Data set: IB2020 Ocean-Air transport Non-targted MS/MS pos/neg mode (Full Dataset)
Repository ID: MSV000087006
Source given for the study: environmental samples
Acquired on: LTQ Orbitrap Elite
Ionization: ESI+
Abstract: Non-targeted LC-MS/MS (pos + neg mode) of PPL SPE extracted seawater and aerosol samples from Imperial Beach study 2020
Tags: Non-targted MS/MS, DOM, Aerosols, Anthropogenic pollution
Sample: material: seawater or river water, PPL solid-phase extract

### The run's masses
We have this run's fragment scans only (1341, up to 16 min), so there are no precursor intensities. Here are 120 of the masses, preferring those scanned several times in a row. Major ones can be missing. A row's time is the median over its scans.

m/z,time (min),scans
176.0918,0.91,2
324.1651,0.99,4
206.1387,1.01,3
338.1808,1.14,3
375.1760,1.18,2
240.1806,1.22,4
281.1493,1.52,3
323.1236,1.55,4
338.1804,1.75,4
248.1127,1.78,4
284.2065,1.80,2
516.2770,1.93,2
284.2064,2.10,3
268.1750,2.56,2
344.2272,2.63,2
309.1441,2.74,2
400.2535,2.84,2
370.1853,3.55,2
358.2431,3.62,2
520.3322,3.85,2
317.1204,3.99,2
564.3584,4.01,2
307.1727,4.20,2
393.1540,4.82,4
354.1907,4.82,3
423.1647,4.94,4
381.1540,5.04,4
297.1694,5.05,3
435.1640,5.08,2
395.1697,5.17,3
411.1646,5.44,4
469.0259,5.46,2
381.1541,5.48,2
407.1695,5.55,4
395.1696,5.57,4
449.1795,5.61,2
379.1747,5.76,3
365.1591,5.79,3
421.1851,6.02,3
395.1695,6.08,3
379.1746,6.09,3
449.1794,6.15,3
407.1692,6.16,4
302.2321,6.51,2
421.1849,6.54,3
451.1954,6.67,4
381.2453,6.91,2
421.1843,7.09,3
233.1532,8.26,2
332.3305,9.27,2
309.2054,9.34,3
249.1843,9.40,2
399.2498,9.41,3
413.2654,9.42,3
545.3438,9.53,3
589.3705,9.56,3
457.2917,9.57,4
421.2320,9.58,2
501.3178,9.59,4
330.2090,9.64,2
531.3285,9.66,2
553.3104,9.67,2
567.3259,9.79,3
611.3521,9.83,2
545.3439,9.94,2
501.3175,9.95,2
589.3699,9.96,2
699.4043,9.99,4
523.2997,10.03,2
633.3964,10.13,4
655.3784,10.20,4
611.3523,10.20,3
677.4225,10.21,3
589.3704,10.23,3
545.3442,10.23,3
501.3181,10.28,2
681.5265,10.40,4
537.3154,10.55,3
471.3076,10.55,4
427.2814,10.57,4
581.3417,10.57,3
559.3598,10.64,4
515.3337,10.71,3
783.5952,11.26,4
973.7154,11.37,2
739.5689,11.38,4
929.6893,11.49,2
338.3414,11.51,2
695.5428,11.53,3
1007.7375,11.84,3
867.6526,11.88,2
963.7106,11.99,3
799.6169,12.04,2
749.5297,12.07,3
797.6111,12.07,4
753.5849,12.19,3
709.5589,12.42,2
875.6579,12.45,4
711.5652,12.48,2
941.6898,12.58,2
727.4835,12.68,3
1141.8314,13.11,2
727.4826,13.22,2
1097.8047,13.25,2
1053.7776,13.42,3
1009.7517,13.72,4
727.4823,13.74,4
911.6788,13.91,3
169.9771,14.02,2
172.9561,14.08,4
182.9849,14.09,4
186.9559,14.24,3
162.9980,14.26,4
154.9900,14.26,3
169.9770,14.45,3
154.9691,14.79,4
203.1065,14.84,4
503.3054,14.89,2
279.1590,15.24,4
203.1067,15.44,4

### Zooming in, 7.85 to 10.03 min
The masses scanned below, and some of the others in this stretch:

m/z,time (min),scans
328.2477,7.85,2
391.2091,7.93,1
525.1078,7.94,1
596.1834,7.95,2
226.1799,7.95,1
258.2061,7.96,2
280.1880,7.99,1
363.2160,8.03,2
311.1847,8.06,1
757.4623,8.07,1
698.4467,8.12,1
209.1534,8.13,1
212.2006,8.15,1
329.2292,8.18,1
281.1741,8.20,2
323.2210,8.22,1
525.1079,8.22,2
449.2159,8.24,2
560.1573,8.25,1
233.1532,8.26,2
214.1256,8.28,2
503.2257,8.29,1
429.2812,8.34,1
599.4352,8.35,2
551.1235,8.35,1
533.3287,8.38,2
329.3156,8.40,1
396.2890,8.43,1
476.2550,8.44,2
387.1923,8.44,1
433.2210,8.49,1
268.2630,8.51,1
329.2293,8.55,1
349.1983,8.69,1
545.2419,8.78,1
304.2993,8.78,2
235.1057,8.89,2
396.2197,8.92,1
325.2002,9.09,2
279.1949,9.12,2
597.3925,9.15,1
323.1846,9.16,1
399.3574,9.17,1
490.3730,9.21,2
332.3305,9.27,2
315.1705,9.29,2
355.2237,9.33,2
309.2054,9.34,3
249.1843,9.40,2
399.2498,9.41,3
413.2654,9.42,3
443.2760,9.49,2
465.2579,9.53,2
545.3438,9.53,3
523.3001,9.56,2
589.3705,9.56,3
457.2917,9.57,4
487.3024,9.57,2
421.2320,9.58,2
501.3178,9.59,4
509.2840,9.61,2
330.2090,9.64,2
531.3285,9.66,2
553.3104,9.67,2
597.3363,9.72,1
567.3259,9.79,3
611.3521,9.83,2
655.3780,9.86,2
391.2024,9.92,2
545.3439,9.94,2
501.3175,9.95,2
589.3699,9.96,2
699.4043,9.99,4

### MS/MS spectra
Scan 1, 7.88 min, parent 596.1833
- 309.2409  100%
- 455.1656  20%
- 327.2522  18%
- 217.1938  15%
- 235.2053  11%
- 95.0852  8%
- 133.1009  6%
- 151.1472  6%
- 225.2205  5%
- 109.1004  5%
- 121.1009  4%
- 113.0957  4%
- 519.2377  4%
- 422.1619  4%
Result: Fragments with one fitting formula: 151.1472 C11H19+, 133.1009 C10H13+, 95.0852 C7H11+.

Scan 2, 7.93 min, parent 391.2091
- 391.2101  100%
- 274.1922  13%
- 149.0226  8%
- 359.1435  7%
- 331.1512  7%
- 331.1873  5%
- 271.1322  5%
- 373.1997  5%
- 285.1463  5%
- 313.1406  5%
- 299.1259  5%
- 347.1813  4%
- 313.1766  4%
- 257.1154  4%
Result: Precursor loses C2H4O2 to 331.1873.

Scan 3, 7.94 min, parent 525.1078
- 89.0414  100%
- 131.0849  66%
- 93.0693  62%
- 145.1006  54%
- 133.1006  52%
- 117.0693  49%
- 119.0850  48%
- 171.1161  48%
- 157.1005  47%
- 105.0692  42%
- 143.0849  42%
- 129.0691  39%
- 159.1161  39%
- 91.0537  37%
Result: Fragments with one fitting formula: 171.1161 C13H15+, 159.1161 C12H15+, 157.1005 C12H13+, 145.1006 C11H13+, 143.0849 C11H11+, 133.1006 C10H13+, 131.0849 C10H11+, 129.0691 C10H9+, 119.0850 C9H11+, 117.0693 C9H9+, 105.0692 C8H9+, 93.0693 C7H9+, 91.0537 C7H7+.

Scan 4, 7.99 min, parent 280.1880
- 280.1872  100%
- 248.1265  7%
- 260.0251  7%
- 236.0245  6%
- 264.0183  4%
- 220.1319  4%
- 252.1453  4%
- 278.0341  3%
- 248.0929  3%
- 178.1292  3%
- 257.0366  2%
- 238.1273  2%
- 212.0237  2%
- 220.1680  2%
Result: Ion formula C14H27NNaO3+; adduct and structure open. Another ion of the same compound would help confirm this.

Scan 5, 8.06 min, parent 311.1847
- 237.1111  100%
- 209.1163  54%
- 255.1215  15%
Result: C17H27O5+; most likely C17H26O5 as [M+H]+. No structure assigned.
Fragment ions:
209.1163: C12H17O3+ (loss of C5H10O2)
237.1111: C13H17O4+ (loss of C4H10O)
255.1215: C13H19O5+ (loss of C4H8)

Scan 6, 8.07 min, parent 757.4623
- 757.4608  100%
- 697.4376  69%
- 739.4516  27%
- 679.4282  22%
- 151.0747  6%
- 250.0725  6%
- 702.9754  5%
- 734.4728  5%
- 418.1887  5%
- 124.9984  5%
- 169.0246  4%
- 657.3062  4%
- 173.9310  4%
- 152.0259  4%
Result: Ion formula probably C42H65N2O10+. This scan alone may not settle the call.
Fragment ions:
124.9984: C4HN2O3+
151.0747: C9H11O2+
679.4282: C40H59N2O7+ (loss of C2H6O3)
697.4376: C40H61N2O8+ (loss of C2H4O2)
739.4516: C42H63N2O9+ (loss of H2O)
757.4608: C42H65N2O10+ precursor

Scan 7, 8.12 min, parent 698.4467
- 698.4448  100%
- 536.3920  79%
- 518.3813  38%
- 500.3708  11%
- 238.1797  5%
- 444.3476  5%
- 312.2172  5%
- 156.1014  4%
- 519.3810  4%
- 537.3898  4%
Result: Precursor loses C6H10O5 to 536.3920, C6H12O6 to 518.3813. Fragments with one fitting formula: 156.1014 C8H14NO2+.

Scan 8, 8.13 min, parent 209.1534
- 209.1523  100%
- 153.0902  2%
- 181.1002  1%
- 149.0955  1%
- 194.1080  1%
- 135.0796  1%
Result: C13H21O2+; most likely C13H20O2 as [M+H]+. No structure assigned.
Fragment ions:
135.0796: C9H11O+ (loss of C4H10O)
149.0955: C10H13O+ (loss of C3H8O)
153.0902: C9H13O2+ (loss of C4H8)
209.1523: C13H21O2+ precursor

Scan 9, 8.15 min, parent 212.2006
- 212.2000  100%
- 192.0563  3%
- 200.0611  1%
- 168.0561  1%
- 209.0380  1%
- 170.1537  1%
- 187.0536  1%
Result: Ion formula probably C13H26NO+. This scan alone may not settle the call.

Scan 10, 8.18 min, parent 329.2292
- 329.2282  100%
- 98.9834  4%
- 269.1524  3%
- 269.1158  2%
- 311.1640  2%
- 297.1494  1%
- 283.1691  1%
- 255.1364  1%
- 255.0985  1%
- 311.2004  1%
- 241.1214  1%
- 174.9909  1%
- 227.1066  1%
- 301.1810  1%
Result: Ion formula C16H34NaO5+; adduct and structure open. Another ion of the same compound would help confirm this.

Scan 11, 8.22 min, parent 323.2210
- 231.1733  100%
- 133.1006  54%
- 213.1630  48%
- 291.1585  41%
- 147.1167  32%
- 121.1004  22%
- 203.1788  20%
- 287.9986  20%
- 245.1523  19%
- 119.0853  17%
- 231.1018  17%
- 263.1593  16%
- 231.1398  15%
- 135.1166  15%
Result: Ion formula probably C19H31O4+.
Fragment ions:
119.0853: C9H11+
121.1004: C9H13+
133.1006: C10H13+ (loss of C9H18O4)
135.1166: C10H15+ (loss of C9H16O4)
147.1167: C11H15+ (loss of C8H16O4)
203.1788: C15H23+ (loss of C4H8O4)
213.1630: C16H21+
231.1733: C16H23O+ (loss of C3H8O3)
245.1523: C16H21O2+

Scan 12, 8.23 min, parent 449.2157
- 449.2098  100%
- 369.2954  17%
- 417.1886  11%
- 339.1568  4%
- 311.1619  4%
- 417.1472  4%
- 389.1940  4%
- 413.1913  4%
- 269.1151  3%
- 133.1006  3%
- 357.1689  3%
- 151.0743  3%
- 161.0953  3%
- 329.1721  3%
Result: Precursor loses CH4O to 417.1886, C2H4O2 to 389.1940. Fragments with one fitting formula: 133.1006 C10H13+.

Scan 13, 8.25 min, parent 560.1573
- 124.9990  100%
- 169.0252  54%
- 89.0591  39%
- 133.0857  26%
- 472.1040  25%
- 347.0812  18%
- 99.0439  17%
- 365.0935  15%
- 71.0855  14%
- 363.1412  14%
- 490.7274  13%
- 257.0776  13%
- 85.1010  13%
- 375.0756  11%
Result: Candidate ion formulas, none certain: C21H31NNaO15+ 0.44. Fragments with one fitting formula: 133.0857 C6H13O3+, 99.0439 C5H7O2+, 89.0591 C4H9O2+, 85.1010 C6H13+, 71.0855 C5H11+.

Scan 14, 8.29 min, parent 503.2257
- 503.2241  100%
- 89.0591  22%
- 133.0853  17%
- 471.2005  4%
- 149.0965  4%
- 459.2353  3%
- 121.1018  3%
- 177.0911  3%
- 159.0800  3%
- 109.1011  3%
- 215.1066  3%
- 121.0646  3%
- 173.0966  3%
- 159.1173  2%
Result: Precursor loses CO2 to 459.2353. Fragments with one fitting formula: 133.0853 C6H13O3+, 121.0646 C8H9O+, 109.1011 C8H13+, 89.0591 C4H9O2+.

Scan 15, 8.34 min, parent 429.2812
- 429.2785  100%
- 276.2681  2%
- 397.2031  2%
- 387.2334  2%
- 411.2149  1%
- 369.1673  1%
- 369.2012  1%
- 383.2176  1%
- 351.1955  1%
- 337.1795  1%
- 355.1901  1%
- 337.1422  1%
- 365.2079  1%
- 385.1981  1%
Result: Ion formula probably C21H42NaO7+. Another ion of the same compound would help confirm this.

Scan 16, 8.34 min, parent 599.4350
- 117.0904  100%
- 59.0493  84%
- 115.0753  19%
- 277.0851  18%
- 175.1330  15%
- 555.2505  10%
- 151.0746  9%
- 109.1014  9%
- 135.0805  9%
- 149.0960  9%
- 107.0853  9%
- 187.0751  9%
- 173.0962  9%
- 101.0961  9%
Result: Likely PPG (10), CC(O)COC(C)COC(C)COC(C)COC(C)COC(C)COC(C)COC(C)COC(C)COC(C)CO (C30H62O11, [M+H]+).
Fragment ions:
59.0493: C3H7O+
101.0961: C6H13O+
107.0853: C8H11+
109.1014: C8H13+
115.0753: C6H11O2+
117.0904: C6H13O2+
135.0805: C9H11O+
149.0960: C10H13O+
151.0746: C9H11O2+
173.0962: C12H13O+
187.0751: C12H11O2+
Ranked candidates for C30H62O11 [M+H]+:
75% PPG (10), CC(O)COC(C)COC(C)COC(C)COC(C)COC(C)COC(C)COC(C)COC(C)COC(C)CO
13% CC(O)COC(C)COC(C)COC(C)COC(C)COCC(C)OCC(C)OCC(C)OCC(C)OCC(C)O
12% other

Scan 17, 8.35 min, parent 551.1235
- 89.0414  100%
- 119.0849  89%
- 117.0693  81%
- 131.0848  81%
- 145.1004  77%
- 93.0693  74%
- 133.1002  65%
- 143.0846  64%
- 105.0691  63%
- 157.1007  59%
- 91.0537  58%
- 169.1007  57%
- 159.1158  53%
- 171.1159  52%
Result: Fragments with one fitting formula: 171.1159 C13H15+, 169.1007 C13H13+, 159.1158 C12H15+, 157.1007 C12H13+, 145.1004 C11H13+, 143.0846 C11H11+, 133.1002 C10H13+, 131.0848 C10H11+, 119.0849 C9H11+, 117.0693 C9H9+, 105.0691 C8H9+, 93.0693 C7H9+, 91.0537 C7H7+.

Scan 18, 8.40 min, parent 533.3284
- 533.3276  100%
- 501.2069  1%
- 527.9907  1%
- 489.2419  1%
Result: Ion formula probably C25H50NaO10+. Another ion of the same compound would help confirm this.

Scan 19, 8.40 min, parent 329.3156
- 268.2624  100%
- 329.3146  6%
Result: [M+H]+ of C19H40N2O2; a weak lead is N,N-dimethyl-3-(tetradecanoylamino)propan-1-amine oxide, CCCCCCCCCCCCCC(=O)NCCC[N+](C)(C)[O-] or something close to it.
Fragment ions:
268.2624: C17H34NO+ (loss of C2H7NO)
329.3146: C19H41N2O2+ precursor

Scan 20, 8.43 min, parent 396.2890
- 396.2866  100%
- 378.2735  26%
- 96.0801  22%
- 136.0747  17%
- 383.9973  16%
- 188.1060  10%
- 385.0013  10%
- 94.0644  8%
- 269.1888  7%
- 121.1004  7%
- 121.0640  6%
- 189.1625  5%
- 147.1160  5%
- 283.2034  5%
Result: Ion formula probably C26H38NO2+.
Fragment ions:
94.0644: C6H8N+
96.0801: C6H10N+
121.0640: C8H9O+
121.1004: C9H13+
136.0747: C8H10NO+
147.1160: C11H15+
188.1060: C12H14NO+
189.1625: C14H21+
269.1888: C19H25O+ (loss of C7H13NO)
283.2034: C20H27O+ (loss of C6H11NO)
396.2866: C26H38NO2+ precursor

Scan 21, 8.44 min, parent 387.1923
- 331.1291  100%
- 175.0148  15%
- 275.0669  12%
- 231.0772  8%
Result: Ion formula probably C21H27N2O5+. This scan alone may not settle the call.

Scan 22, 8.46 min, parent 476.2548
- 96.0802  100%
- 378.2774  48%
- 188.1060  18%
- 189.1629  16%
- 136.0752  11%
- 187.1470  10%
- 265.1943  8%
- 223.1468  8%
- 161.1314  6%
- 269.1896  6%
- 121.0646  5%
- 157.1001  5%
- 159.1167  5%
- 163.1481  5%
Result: Candidate ion formulas, none certain: C26H39NO5P+ 0.24. Precursor loses H3PO4 to 378.2774. Fragments with one fitting formula: 161.1314 C12H17+, 157.1001 C12H13+, 136.0752 C8H10NO+, 121.0646 C8H9O+, 96.0802 C6H10N+.

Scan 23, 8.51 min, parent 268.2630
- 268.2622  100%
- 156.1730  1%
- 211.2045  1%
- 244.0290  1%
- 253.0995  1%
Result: C17H34NO+; most likely C17H33NO as [M+H]+. No structure assigned. This scan alone may not settle the call.
Fragment ions:
156.1730: C10H22N+ (loss of C7H12O)
211.2045: C14H27O+ (loss of C3H7N)
268.2622: C17H34NO+ precursor

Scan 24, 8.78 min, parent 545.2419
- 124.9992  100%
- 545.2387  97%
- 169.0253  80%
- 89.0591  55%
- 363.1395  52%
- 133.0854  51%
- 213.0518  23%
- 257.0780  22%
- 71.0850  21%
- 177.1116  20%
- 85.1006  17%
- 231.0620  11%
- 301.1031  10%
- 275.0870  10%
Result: Fragments with one fitting formula: 133.0854 C6H13O3+, 89.0591 C4H9O2+, 85.1006 C6H13+, 71.0850 C5H11+.

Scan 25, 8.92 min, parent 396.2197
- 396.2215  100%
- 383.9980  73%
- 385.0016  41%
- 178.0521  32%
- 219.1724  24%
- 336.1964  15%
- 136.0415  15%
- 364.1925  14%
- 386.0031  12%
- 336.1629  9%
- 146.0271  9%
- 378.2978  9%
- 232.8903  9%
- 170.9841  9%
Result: Ion formula probably C21H34NO4S+.

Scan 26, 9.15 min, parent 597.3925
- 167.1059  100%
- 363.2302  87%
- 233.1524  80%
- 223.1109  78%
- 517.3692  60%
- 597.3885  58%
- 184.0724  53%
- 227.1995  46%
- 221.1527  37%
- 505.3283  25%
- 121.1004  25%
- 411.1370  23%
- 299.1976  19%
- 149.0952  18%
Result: Fragments with one fitting formula: 167.1059 C10H15O2+, 149.0952 C10H13O+, 121.1004 C9H13+.

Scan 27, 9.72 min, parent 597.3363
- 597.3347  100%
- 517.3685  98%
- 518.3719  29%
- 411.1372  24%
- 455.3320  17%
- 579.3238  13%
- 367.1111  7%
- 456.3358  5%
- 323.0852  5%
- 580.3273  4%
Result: Precursor loses H2O to 579.3238, HPO3 to 517.3685.

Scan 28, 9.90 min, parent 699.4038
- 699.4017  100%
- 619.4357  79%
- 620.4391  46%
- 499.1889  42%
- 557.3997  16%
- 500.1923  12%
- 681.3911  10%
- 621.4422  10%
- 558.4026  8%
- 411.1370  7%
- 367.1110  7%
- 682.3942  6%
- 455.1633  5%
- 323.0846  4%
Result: [M+Na]+ of C31H65O13P; a weak lead is CCCCCCCCCCCCCOCCOCCOCCOCCOCCOCCOCCOCCOCCOP(=O)(O)O or something close to it.
Fragment ions:
411.1370: C14H29NaO10P+
455.1633: C16H33NaO11P+
499.1889: C18H37NaO12P+
557.3997: C29H58NaO8+ (loss of C2H7O5P)
619.4357: C31H64NaO10+ (loss of HPO3)
681.3911: C31H63NaO12P+ (loss of H2O)
699.4017: C31H65NaO13P+ precursor

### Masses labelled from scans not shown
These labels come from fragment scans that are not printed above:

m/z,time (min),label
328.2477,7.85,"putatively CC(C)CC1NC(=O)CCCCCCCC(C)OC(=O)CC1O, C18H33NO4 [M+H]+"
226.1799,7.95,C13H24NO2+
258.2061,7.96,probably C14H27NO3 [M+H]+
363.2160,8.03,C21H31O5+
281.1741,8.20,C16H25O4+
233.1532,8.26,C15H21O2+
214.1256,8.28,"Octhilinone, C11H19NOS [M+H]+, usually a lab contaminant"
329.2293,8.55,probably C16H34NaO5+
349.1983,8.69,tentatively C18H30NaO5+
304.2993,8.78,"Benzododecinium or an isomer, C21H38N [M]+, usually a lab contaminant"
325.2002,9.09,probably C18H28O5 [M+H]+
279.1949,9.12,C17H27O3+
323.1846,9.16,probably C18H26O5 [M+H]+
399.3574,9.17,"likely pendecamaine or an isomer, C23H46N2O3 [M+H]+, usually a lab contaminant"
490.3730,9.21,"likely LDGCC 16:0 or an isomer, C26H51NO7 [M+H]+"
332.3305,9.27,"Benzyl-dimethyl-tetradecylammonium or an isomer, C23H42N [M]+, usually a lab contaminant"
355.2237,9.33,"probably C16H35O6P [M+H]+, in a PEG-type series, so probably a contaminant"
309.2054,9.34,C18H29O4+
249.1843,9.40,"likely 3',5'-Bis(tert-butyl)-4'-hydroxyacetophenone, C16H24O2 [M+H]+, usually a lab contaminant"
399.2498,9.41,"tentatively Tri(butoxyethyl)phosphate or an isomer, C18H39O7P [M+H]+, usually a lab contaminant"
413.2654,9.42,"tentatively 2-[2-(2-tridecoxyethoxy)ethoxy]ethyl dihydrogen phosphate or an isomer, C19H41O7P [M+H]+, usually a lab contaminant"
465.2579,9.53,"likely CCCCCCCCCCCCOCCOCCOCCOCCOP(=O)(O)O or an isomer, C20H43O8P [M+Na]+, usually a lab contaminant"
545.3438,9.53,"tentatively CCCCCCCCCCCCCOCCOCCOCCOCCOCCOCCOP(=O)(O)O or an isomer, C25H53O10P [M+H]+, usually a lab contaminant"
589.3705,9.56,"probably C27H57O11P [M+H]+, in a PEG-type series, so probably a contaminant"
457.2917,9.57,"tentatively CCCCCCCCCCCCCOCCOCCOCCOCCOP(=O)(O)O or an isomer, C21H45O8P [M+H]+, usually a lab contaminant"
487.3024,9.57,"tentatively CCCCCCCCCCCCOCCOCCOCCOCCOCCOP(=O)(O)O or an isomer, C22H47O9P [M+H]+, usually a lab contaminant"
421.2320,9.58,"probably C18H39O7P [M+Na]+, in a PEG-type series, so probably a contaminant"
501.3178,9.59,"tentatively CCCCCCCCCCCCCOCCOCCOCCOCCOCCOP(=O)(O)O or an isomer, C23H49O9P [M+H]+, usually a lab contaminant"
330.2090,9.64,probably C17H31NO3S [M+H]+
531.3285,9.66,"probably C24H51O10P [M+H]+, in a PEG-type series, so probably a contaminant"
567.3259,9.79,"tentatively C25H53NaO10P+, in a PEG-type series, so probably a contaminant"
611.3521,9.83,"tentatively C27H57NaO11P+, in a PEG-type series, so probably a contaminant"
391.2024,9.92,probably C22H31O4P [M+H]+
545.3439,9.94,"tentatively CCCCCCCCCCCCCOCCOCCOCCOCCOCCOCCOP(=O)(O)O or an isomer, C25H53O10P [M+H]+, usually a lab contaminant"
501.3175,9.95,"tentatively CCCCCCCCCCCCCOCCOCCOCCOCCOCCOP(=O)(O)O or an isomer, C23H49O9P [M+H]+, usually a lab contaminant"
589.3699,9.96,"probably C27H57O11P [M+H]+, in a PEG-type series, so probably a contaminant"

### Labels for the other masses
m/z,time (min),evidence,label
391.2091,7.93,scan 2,unknown
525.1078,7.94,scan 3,unknown
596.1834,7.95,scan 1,unknown
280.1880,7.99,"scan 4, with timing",probably [M+Na]+ of the molecule that gives 258.2061 (C14H27NO3)
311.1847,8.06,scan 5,probably C17H26O5 [M+H]+
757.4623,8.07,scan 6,tentatively C42H65N2O10+
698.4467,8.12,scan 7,unknown
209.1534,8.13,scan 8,probably C13H20O2 [M+H]+
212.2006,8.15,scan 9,tentatively C13H26NO+
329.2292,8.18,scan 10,probably C16H34NaO5+
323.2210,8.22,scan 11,tentatively C19H31O4+
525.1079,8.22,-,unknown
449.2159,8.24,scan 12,unknown
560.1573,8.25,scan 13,unknown
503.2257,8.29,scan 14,unknown
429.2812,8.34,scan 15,tentatively C21H42NaO7+
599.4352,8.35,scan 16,"likely PPG (10), C30H62O11 [M+H]+, usually a lab contaminant"
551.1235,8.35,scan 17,unknown
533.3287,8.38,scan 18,tentatively C25H50NaO10+
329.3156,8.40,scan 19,"tentatively N,N-dimethyl-3-(tetradecanoylamino)propan-1-amine oxide or an isomer, C19H40N2O2 [M+H]+, usually a lab contaminant"
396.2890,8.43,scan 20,tentatively C26H38NO2+
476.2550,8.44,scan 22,unknown
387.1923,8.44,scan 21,tentatively C21H27N2O5+
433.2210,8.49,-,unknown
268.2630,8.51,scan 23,probably C17H33NO [M+H]+
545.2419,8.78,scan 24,unknown
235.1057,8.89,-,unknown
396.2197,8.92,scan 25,tentatively C21H34NO4S+
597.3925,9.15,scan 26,unknown
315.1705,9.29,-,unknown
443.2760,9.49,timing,"probably [M+H]+ of the molecule that gives 465.2579 (likely CCCCCCCCCCCCOCCOCCOCCOCCOP(=O)(O)O or an isomer), usually a lab contaminant"
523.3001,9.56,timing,"probably [M+Na]+ of the molecule that gives 501.3178 (tentatively CCCCCCCCCCCCCOCCOCCOCCOCCOCCOP(=O)(O)O or an isomer), usually a lab contaminant"
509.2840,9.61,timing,"probably [M+Na]+ of the molecule that gives 487.3024 (tentatively CCCCCCCCCCCCOCCOCCOCCOCCOCCOP(=O)(O)O or an isomer), usually a lab contaminant"
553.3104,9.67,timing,"probably [M+Na]+ of the molecule that gives 531.3285 (C24H51O10P), in a PEG-type series, so probably a contaminant"
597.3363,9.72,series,"likely an ethoxylated polymer, one of a series with steps of C2H4O"
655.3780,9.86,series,"likely an ethoxylated polymer, one of a series with steps of C2H4O"
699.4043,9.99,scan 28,"tentatively CCCCCCCCCCCCCOCCOCCOCCOCCOCCOCCOCCOCCOCCOP(=O)(O)O or an isomer, C31H65O13P [M+Na]+, usually a lab contaminant"

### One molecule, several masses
- At 7.96 min, 2 masses probably come from one molecule, C14H27NO3: 258.2061 [M+H]+ and 280.1880 [M+Na]+.
- At 9.53 min, 2 masses probably come from one molecule, likely CCCCCCCCCCCCOCCOCCOCCOCCOP(=O)(O)O or an isomer (C20H43O8P), usually a lab contaminant: 465.2579 [M+Na]+ and 443.2760 [M+H]+.
- At 9.57 min, 2 masses probably come from one molecule, tentatively CCCCCCCCCCCCOCCOCCOCCOCCOCCOP(=O)(O)O or an isomer (C22H47O9P), usually a lab contaminant: 487.3024 [M+H]+ and 509.2840 [M+Na]+.
- At 9.59 min, 2 masses probably come from one molecule, tentatively CCCCCCCCCCCCCOCCOCCOCCOCCOCCOP(=O)(O)O or an isomer (C23H49O9P), usually a lab contaminant: 501.3178 [M+H]+ and 523.3001 [M+Na]+.
- At 9.66 min, 2 masses probably come from one molecule, C24H51O10P, in a PEG-type series, so probably a contaminant: 531.3285 [M+H]+ and 553.3104 [M+Na]+.